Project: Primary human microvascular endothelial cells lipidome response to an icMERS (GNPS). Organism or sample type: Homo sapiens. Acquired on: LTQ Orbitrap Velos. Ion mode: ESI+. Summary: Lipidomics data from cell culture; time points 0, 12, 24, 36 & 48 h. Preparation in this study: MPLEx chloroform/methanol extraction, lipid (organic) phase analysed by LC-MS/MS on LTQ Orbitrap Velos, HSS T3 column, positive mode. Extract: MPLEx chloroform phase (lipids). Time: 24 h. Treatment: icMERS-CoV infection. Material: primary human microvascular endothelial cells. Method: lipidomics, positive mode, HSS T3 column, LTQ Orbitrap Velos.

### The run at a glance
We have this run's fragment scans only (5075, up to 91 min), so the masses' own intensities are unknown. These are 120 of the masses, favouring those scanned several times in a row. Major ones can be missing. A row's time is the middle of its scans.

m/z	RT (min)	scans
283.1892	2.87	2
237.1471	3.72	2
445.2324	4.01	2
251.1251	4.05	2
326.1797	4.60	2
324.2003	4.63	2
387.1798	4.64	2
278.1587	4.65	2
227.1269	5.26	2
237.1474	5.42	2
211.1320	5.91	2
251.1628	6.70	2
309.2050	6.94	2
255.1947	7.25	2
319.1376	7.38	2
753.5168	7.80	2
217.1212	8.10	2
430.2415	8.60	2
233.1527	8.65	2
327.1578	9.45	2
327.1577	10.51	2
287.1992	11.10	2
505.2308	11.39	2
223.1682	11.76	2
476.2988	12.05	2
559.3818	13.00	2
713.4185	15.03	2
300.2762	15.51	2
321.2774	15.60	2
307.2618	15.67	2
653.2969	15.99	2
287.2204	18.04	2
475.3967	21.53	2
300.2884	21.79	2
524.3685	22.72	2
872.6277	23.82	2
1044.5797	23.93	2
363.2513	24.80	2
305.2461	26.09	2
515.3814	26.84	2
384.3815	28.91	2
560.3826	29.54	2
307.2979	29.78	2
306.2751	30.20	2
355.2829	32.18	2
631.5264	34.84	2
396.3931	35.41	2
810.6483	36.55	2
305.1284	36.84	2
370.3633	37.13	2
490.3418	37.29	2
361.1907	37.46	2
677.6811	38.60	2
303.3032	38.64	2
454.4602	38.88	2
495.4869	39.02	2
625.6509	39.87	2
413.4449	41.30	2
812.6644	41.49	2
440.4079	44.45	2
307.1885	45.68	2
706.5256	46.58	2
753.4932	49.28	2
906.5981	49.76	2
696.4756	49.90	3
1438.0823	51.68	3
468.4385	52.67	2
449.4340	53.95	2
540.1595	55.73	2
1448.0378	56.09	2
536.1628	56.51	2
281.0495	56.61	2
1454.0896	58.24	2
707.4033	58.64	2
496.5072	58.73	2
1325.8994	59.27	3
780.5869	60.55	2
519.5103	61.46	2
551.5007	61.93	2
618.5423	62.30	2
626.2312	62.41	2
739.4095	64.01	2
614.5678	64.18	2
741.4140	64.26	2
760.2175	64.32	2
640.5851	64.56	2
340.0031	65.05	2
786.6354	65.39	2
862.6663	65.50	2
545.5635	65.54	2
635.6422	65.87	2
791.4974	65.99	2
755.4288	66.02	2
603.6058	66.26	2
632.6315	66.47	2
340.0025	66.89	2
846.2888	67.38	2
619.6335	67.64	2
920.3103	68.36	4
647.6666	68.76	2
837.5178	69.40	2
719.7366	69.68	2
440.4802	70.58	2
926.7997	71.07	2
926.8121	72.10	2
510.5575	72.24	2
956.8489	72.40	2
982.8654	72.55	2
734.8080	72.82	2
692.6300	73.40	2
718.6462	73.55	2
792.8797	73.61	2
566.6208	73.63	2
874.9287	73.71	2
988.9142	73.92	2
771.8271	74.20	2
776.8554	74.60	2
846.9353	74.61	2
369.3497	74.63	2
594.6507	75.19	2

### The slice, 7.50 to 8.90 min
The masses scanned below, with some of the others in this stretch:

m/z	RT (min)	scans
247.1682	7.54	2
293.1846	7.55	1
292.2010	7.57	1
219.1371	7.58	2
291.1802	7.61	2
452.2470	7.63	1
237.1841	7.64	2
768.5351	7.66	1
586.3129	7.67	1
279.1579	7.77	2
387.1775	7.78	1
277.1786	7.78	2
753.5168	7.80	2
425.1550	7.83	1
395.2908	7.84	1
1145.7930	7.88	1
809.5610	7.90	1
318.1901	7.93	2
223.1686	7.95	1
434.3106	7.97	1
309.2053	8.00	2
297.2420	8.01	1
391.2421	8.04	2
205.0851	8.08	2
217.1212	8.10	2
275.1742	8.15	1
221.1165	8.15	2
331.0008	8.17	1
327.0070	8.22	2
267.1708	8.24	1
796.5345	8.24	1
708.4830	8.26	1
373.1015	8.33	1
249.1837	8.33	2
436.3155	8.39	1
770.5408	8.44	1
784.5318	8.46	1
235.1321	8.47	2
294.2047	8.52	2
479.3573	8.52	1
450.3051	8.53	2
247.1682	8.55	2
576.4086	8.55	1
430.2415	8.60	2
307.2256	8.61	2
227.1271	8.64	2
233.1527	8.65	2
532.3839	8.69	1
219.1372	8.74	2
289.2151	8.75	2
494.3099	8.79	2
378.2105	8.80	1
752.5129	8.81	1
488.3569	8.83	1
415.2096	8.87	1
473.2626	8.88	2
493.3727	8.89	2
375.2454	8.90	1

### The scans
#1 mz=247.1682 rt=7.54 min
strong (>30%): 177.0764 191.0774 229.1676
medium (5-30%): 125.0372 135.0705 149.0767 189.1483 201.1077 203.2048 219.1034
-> The ion is C16H23O2+. A better scan would help confirm this. Much of the strong signal is not assigned to this ion.

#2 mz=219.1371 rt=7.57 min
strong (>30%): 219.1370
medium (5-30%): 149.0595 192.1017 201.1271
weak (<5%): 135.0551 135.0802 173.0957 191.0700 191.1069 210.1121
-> Likely formula C14H18O2 ([M+H]+, ion C14H19O2+).
Assigned peaks: 219.1370 C14H19O2+ precursor | 201.1271 C14H17O+ loss of H2O | 191.1069 C12H15O2+ loss of C2H4 | 173.0957 C12H13O+ loss of C2H6O | 149.0595 C9H9O2+ loss of C5H10 | 135.0802 C9H11O+ loss of C5H8O

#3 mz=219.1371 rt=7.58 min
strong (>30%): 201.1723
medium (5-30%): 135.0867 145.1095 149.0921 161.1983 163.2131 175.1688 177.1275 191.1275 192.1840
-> The ion is C14H19O2+. A better scan would help confirm this. Much of the strong signal is not assigned to this ion.

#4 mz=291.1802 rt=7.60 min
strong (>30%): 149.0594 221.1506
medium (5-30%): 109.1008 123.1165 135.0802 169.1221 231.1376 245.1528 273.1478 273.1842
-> Small ions: 169.1221 C10H17O2+, 123.1165 C9H15+, 109.1008 C8H13+.

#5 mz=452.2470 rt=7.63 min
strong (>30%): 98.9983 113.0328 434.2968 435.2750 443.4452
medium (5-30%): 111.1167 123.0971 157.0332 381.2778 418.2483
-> Small ions: 111.1167 C8H15+.

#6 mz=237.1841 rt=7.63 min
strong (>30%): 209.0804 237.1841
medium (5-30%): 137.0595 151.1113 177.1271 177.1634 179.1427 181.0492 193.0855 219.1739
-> Likely formula C15H24O2 ([M+H]+, ion C15H25O2+).

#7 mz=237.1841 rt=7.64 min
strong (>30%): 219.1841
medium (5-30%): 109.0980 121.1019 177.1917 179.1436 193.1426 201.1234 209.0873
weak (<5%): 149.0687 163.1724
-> The ion is C15H25O2+. A better scan would help confirm this. Much of the strong signal is not assigned to this ion.

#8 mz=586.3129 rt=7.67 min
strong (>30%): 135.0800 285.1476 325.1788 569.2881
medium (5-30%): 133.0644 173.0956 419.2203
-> [M+NH4]+ of C36H40O6; a weak lead is CC(C)(c1ccc(O)cc1)c1ccc(OCC(O)COc2ccc(C(C)(C)c3ccc(OCC4CO4)cc3)cc2)cc1 or something close to it. Likely class: Benzene and substituted derivatives.
Assigned peaks: 569.2881 C36H41O6+ loss of NH3 | 419.2203 C27H31O4+ loss of C9H13NO2 | 325.1788 C21H25O3+ | 285.1476 C18H21O3+ | 173.0956 C12H13O+ | 135.0800 C9H11O+ | 133.0644 C9H9O+
Possible structures for C36H40O6 [M+NH4]+ (probability): CC(C)(c1ccc(O)cc1)c1ccc(OCC(O)COc2ccc(C(C)(C)c3ccc(OCC4CO4)cc3)cc2)cc1 (0.39) | CC1(C)c2ccc(cc2)OCC(O)COc2ccc(cc2)C(C)(C)c2ccc(cc2)OCC(O)COc2ccc1cc2 (0.32) | other (0.29)

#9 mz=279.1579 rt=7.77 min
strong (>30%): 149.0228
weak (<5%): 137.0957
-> Likely formula C16H22O4 ([M+H]+, ion C16H23O4+). Likely class: Benzene and substituted derivatives.
Assigned peaks: 149.0228 C8H5O3+ loss of C8H18O | 137.0957 C9H13O+ loss of C7H10O3

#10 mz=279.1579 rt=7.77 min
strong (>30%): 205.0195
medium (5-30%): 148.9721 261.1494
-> The ion is C16H23O4+. A better scan would help confirm this. Much of the strong signal is not assigned to this ion.

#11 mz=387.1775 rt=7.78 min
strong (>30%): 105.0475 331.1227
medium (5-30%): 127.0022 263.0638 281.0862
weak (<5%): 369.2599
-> Ion formula probably C22H27O6+. A better scan would help confirm this. Much of the strong signal is not assigned to this ion.

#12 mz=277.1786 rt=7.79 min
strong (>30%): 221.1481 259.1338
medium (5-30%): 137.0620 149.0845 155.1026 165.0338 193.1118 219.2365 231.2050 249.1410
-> The ion is C17H25O3+. A better scan would help confirm this. Much of the strong signal is not assigned to this ion.

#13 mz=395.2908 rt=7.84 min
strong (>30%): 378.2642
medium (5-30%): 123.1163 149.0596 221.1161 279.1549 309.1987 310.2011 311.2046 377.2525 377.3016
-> Precursor loses NH3 to 378.2642. Small ions: 123.1163 C9H15+.

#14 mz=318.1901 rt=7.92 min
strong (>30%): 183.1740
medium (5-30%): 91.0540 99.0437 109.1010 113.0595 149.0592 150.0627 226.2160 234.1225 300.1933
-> Ranked ion formulas (unconfirmed): C15H28NO6+ 0.25. Small ions: 113.0595 C6H9O2+, 109.1010 C8H13+, 99.0437 C5H7O2+, 91.0540 C7H7+.

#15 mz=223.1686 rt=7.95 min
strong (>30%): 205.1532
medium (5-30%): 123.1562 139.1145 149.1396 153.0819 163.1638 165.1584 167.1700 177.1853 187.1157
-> Ion formula probably C14H23O2+. A better scan would help confirm this. Much of the strong signal is not assigned to this ion.

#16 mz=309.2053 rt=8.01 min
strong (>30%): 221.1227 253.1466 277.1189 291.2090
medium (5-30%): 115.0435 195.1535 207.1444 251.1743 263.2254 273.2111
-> The ion is C18H29O4+. A better scan would help confirm this. Much of the strong signal is not assigned to this ion.

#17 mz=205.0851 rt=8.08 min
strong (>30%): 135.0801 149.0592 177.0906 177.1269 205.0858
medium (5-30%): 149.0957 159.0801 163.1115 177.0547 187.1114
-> Ion formula probably C12H13O3+.
Assigned peaks: 205.0858 C12H13O3+ precursor | 177.0906 C11H13O2+ loss of CO | 177.0547 C10H9O3+ loss of C2H4 | 159.0801 C11H11O+ loss of CH2O2 | 149.0957 C10H13O+ loss of C2O2 | 149.0592 C9H9O2+ loss of C3H4O | 135.0801 C9H11O+ loss of C3H2O2

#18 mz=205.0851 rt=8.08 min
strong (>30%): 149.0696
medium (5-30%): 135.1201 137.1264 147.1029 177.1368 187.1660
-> Ion formula probably C12H13O3+. A better scan would help confirm this. Much of the strong signal is not assigned to this ion.

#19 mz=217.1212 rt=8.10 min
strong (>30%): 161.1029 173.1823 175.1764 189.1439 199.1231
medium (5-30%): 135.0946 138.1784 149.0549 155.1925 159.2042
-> The ion is C14H17O2+. A better scan would help confirm this. Much of the strong signal is not assigned to this ion.

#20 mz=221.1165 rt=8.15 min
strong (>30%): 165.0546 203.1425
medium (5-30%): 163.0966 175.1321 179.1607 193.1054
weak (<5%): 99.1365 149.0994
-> The ion is C13H17O3+. A better scan would help confirm this.
Assigned peaks: 165.0546 C9H9O3+ loss of C4H8

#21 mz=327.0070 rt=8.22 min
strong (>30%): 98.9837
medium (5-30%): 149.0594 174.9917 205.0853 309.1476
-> Ion formula probably C9H19Cl3O4P+.
Possible structures for C9H18Cl3O4P [M+H]+ (probability): Tris(2-chloropropyl) phosphate, CC(Cl)COP(=O)(OCC(C)Cl)OCC(C)Cl (0.37) | Tris(1-chloro-2-propyl)phosphate, CC(CCl)OP(=O)(OC(C)CCl)OC(C)CCl (0.17) | bis(1-chloropropan-2-yl) 2-chloropropyl phosphate, CC(Cl)COP(=O)(OC(C)CCl)OC(C)CCl (0.06) | 1-chloropropan-2-yl bis(2-chloropropyl) phosphate, CC(Cl)COP(=O)(OCC(C)Cl)OC(C)CCl (0.04) | Tris(3-chloropropyl) phosphate, O=P(OCCCCl)(OCCCCl)OCCCCl (0.04) | other (0.32)

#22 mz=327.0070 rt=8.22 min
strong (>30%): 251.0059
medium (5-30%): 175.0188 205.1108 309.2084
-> The ion is C9H19Cl3O4P+. A better scan would help confirm this. Much of the strong signal is not assigned to this ion.

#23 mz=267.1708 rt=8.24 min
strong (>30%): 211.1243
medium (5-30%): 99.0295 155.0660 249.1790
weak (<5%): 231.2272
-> Ranked ion formulas (unconfirmed): C12H28O4P+ 0.23.

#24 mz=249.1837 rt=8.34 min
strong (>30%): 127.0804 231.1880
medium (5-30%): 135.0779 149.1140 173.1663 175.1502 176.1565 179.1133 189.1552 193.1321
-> The ion is C16H25O2+. A better scan would help confirm this. Much of the strong signal is not assigned to this ion.

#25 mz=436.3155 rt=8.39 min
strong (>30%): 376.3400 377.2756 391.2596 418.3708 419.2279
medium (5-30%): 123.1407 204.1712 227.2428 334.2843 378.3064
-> Precursor loses C2H7N to 391.2596.

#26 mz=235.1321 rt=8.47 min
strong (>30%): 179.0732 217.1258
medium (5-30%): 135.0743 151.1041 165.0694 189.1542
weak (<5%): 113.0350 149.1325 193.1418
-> Ion formula probably C14H19O3+. Much of the strong signal is not assigned to this ion.

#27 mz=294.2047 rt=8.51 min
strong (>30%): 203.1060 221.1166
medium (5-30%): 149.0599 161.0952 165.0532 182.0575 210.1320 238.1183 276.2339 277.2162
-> Ion formula probably C17H28NO3+. This ion alone may not settle the call.
Assigned peaks: 221.1166 C13H17O3+ loss of C4H11N | 165.0532 C9H9O3+ loss of C8H19N | 161.0952 C11H13O+ loss of C6H15NO2 | 149.0599 C9H9O2+ loss of C8H19NO

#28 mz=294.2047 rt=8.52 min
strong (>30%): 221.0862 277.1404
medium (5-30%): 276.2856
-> The ion is C17H28NO3+. A better scan would help confirm this. Much of the strong signal is not assigned to this ion.

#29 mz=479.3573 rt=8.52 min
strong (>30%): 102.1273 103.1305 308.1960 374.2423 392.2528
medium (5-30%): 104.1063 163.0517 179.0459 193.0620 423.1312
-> Ranked ion formulas (unconfirmed): C26H47N4O4+ 0.11. Small ions: 104.1063 C5H14NO+, 102.1273 C6H16N+.

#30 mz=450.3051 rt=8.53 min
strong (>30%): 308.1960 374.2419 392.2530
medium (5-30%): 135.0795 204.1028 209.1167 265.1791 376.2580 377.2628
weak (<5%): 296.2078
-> Unassigned.

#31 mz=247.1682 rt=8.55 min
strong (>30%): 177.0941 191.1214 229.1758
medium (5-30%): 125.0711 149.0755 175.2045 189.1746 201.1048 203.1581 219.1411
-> The ion is C16H23O2+. A better scan would help confirm this. Much of the strong signal is not assigned to this ion.

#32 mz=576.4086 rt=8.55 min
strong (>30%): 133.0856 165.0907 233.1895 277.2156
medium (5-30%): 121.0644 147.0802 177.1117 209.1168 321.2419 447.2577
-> [M+NH4]+ of C30H54O9; best candidate, uncertain: Anapoe-X-114, CC(C)(C)CC(C)(C)c1ccc(OCCOCCOCCOCCOCCOCCOCCOCCO)cc1. Likely class: Benzene and substituted derivatives.
Assigned peaks: 447.2577 C22H39O9+ loss of C8H19N | 277.2156 C18H29O2+ | 233.1895 C16H25O+ | 209.1168 C12H17O3+ | 177.1117 C8H17O4+ | 165.0907 C10H13O2+ | 147.0802 C10H11O+ | 133.0856 C6H13O3+ | 121.0644 C8H9O+
Possible structures for C30H54O9 [M+NH4]+ (probability): Anapoe-X-114, CC(C)(C)CC(C)(C)c1ccc(OCCOCCOCCOCCOCCOCCOCCOCCO)cc1 (0.61) | other (0.39)

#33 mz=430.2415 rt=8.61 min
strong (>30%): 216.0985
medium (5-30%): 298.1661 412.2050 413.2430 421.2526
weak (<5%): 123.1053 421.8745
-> The ion is C21H36NO8+. A better scan would help confirm this.

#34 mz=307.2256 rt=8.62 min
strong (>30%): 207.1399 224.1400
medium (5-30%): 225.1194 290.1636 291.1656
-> The ion is C19H31O3+. A better scan would help confirm this.

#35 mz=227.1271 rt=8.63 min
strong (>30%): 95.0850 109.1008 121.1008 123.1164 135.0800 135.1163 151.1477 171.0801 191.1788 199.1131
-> Ion formula probably C12H19O4+. This spectrum alone may not be enough to confirm it.
Assigned peaks: 135.1163 C10H15+ loss of C2H4O4 | 135.0800 C9H11O+ loss of C3H8O3 | 123.1164 C9H15+ loss of C3H4O4 | 121.1008 C9H13+ loss of C3H6O4 | 109.1008 C8H13+ loss of C4H6O4 | 95.0850 C7H11+ loss of C5H8O4

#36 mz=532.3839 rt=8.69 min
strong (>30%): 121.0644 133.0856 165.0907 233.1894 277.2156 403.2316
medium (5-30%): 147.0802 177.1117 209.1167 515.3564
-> Likely CC(C)(C)CC(C)(C)c1ccc(OCCOCCOCCOCCOCCOCCOCCO)cc1 (C28H50O8, [M+NH4]+).
Assigned peaks: 515.3564 C28H51O8+ loss of NH3 | 403.2316 C20H35O8+ loss of C8H19N | 277.2156 C18H29O2+ | 233.1894 C16H25O+ | 209.1167 C12H17O3+ | 165.0907 C10H13O2+ | 147.0802 C10H11O+ | 121.0644 C8H9O+
Possible structures for C28H50O8 [M+NH4]+ (probability): CC(C)(C)CC(C)(C)c1ccc(OCCOCCOCCOCCOCCOCCOCCO)cc1 (0.74) | other (0.26)

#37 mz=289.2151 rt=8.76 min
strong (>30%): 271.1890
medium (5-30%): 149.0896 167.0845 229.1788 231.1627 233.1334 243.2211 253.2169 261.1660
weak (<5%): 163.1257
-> The ion is C19H29O2+. A better scan would help confirm this. Much of the strong signal is not assigned to this ion.

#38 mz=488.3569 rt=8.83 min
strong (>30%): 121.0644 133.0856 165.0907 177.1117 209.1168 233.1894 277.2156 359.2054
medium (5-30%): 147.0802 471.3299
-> Likely CC(C)(C)CC(C)(C)c1ccc(OCCOCCOCCOCCOCCOCCO)cc1 (C26H46O7, [M+NH4]+). Likely class: Benzene and substituted derivatives.
Assigned peaks: 471.3299 C26H47O7+ loss of NH3 | 359.2054 C18H31O7+ loss of C8H19N | 233.1894 C16H25O+ | 209.1168 C12H17O3+ | 165.0907 C10H13O2+ | 147.0802 C10H11O+ | 121.0644 C8H9O+
Possible structures for C26H46O7 [M+NH4]+ (probability): CC(C)(C)CC(C)(C)c1ccc(OCCOCCOCCOCCOCCOCCO)cc1 (0.73) | other (0.27)

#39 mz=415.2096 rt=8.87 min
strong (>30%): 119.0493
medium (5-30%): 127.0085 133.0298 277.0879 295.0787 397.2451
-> Ion formula probably C24H31O6+.
Assigned peaks: 119.0493 C8H7O+
Possible structures for C24H30O6 [M+H]+ (probability): Cc1cccc(C(=O)OOC(C)(C)CCC(C)(C)OOC(=O)c2cccc(C)c2)c1 (0.16) | other (0.84)

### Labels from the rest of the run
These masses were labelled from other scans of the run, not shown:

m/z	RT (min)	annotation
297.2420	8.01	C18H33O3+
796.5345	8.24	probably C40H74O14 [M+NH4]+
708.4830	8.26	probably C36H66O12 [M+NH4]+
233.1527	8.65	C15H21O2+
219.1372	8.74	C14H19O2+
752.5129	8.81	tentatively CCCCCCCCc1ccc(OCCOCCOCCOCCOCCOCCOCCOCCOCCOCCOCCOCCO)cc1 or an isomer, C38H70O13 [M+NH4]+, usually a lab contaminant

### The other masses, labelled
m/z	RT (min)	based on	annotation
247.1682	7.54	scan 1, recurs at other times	probably C16H23O2+ (the spectrum may be mixed) (perhaps background, or a peak's tail)
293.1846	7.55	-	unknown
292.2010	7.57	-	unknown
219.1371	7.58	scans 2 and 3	probably C14H18O2 [M+H]+
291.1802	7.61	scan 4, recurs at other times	unknown (perhaps background, or a peak's tail)
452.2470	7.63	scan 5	unknown
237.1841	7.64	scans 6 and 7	probably C15H24O2 [M+H]+
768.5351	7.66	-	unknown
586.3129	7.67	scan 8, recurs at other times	tentatively CC(C)(c1ccc(O)cc1)c1ccc(OCC(O)COc2ccc(C(C)(C)c3ccc(OCC4CO4)cc3)cc2)cc1 or an isomer, C36H40O6 [M+NH4]+, usually a lab contaminant (perhaps background, or a peak's tail)
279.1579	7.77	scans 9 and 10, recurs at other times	probably C16H22O4 [M+H]+ (perhaps background, or a peak's tail)
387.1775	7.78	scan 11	tentatively C22H27O6+ (the spectrum may be mixed)
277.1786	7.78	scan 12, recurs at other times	probably C17H25O3+ (the spectrum may be mixed) (perhaps background, or a peak's tail)
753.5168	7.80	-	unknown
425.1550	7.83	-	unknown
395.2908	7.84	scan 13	unknown
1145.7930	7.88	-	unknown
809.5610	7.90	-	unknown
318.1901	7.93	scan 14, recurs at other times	unknown (perhaps background, or a peak's tail)
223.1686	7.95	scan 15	tentatively C14H23O2+ (the spectrum may be mixed)
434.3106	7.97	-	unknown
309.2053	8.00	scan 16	probably C18H29O4+ (the spectrum may be mixed)
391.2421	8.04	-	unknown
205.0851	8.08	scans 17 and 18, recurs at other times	tentatively C12H13O3+ (perhaps background, or a peak's tail)
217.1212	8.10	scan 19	probably C14H17O2+ (the spectrum may be mixed)
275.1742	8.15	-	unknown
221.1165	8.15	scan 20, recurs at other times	probably C13H17O3+ (perhaps background, or a peak's tail)
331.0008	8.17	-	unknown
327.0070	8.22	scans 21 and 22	tentatively C9H19Cl3O4P+
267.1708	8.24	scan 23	unknown
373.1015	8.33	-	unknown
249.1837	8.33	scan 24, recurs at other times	probably C16H25O2+ (the spectrum may be mixed) (perhaps background, or a peak's tail)
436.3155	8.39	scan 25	unknown
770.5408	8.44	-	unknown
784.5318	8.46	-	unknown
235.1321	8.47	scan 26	tentatively C14H19O3+ (the spectrum may be mixed)
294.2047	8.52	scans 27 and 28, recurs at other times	tentatively C17H28NO3+ (perhaps background, or a peak's tail)
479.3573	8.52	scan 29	unknown
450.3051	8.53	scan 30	unknown
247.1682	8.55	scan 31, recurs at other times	probably C16H23O2+ (the spectrum may be mixed) (perhaps background, or a peak's tail)
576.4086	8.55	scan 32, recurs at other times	tentatively Anapoe-X-114, C30H54O9 [M+NH4]+, usually a lab contaminant (perhaps background, or a peak's tail)
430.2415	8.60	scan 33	probably C21H36NO8+
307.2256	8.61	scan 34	probably C19H31O3+
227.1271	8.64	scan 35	tentatively C12H19O4+
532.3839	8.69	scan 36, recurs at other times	likely CC(C)(C)CC(C)(C)c1ccc(OCCOCCOCCOCCOCCOCCOCCO)cc1, C28H50O8 [M+NH4]+, usually a lab contaminant (perhaps background, or a peak's tail)
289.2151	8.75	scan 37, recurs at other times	probably C19H29O2+ (the spectrum may be mixed) (perhaps background, or a peak's tail)
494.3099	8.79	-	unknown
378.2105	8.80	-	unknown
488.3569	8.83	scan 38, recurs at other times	likely CC(C)(C)CC(C)(C)c1ccc(OCCOCCOCCOCCOCCOCCO)cc1, C26H46O7 [M+NH4]+, usually a lab contaminant (perhaps background, or a peak's tail)
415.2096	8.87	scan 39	tentatively C24H31O6+
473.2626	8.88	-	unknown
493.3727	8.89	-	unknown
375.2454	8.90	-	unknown